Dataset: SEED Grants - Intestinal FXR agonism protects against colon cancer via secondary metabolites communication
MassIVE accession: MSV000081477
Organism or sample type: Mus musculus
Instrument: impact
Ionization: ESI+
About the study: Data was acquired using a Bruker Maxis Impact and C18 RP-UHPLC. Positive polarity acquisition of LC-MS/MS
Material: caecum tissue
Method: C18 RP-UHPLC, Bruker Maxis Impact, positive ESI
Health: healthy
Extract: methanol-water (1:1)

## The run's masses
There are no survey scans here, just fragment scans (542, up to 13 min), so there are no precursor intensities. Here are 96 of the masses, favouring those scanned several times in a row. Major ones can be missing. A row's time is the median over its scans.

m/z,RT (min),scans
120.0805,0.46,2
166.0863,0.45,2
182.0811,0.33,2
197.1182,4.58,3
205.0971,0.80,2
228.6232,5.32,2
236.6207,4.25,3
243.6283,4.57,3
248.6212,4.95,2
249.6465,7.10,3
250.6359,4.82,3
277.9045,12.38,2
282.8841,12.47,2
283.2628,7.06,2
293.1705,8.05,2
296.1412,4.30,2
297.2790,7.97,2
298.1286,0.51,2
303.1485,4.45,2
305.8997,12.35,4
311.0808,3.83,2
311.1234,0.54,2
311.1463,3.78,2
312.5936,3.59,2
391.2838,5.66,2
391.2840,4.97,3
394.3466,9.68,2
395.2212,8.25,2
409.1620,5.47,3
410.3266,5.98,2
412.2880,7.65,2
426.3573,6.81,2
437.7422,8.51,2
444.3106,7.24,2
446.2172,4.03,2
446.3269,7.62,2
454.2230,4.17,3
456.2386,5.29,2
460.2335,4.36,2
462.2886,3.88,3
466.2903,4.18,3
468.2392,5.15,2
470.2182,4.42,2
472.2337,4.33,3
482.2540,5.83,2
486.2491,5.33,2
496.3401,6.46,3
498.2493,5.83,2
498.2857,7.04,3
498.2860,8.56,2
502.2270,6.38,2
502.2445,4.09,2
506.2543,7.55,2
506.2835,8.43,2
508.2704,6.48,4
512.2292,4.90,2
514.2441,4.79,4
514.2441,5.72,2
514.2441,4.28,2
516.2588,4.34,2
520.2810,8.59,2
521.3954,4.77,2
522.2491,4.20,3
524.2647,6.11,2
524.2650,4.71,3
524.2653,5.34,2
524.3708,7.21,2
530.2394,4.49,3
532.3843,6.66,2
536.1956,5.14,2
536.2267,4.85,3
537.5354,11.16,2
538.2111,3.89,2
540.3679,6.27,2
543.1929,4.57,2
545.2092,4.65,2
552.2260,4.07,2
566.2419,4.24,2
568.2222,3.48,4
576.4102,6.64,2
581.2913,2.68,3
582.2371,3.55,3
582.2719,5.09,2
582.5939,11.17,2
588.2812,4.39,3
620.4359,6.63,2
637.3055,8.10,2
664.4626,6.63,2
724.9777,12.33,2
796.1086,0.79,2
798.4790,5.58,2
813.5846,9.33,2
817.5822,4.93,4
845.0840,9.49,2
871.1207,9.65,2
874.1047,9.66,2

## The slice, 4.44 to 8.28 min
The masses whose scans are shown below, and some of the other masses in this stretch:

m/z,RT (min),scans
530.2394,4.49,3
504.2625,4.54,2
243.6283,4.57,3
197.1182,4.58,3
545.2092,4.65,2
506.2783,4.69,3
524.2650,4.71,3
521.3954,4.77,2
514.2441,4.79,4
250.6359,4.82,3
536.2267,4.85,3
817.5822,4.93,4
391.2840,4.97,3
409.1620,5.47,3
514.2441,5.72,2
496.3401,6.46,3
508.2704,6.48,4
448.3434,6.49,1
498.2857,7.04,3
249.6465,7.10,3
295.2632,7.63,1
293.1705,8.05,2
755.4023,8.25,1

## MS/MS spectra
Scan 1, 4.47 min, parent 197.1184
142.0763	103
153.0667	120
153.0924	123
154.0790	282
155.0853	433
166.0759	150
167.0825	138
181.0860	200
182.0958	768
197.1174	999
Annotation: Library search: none. Formula: undetermined. Neutral losses: CH5N to 166.0759. Small ions: 155.0853 C12H11+.

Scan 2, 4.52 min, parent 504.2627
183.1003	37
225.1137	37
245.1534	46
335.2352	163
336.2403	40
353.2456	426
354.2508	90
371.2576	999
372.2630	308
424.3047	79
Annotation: Ion formula C24H42NO8S+; adduct and structure open. This scan alone may not settle the call. Much of the strong signal is not assigned to this ion.

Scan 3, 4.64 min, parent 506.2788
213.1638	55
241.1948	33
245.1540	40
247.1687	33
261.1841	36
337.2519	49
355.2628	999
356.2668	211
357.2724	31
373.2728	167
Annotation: Ion formula C24H44NO8S+; adduct and structure open. This scan alone may not settle the call.

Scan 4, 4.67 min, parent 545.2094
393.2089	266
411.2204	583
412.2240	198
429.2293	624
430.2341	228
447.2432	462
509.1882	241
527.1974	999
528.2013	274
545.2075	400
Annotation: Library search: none. Candidate ion formulas, none certain: C23H37N4O7S2+ 0.12. Neutral losses: 2 H2O to 509.1882.

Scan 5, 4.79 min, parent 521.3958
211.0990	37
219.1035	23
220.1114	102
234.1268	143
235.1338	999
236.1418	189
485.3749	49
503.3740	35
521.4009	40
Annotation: Ion formula C30H53N2O5+; adduct and structure open. This scan alone may not settle the call.

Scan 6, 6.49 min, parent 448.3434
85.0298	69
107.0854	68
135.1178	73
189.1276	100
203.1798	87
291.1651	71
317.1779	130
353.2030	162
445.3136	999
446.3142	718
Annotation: Ion formula C27H46NO4+; adduct and structure open. This scan alone may not settle the call. Much of the strong signal is not assigned to this ion.

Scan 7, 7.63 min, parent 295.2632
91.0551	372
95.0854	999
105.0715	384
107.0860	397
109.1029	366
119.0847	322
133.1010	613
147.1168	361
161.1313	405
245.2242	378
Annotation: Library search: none. Formula: undetermined. Small ions: 107.0860 C8H11+, 95.0854 C7H11+.

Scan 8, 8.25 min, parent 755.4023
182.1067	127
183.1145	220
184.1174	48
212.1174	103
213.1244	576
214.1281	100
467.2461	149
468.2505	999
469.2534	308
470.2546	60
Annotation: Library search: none. Candidate ion formulas, none certain: C46H56N2NaO6+ 0.11.

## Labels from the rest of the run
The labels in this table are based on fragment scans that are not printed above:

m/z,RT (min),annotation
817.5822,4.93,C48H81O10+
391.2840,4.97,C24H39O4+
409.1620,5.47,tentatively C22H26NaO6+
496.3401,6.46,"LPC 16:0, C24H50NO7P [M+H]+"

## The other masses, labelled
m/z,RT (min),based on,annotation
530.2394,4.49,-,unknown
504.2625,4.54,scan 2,probably C24H42NO8S+ (the spectrum may be mixed)
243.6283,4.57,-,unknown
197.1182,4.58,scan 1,unknown
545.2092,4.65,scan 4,unknown
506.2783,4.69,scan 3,probably C24H44NO8S+
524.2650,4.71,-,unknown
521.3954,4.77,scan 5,probably C30H53N2O5+
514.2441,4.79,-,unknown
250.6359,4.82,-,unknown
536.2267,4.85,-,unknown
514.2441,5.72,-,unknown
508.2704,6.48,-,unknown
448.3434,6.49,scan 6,probably C27H46NO4+ (the spectrum may be mixed)
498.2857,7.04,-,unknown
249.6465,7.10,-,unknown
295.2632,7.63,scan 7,unknown
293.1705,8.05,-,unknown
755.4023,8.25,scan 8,unknown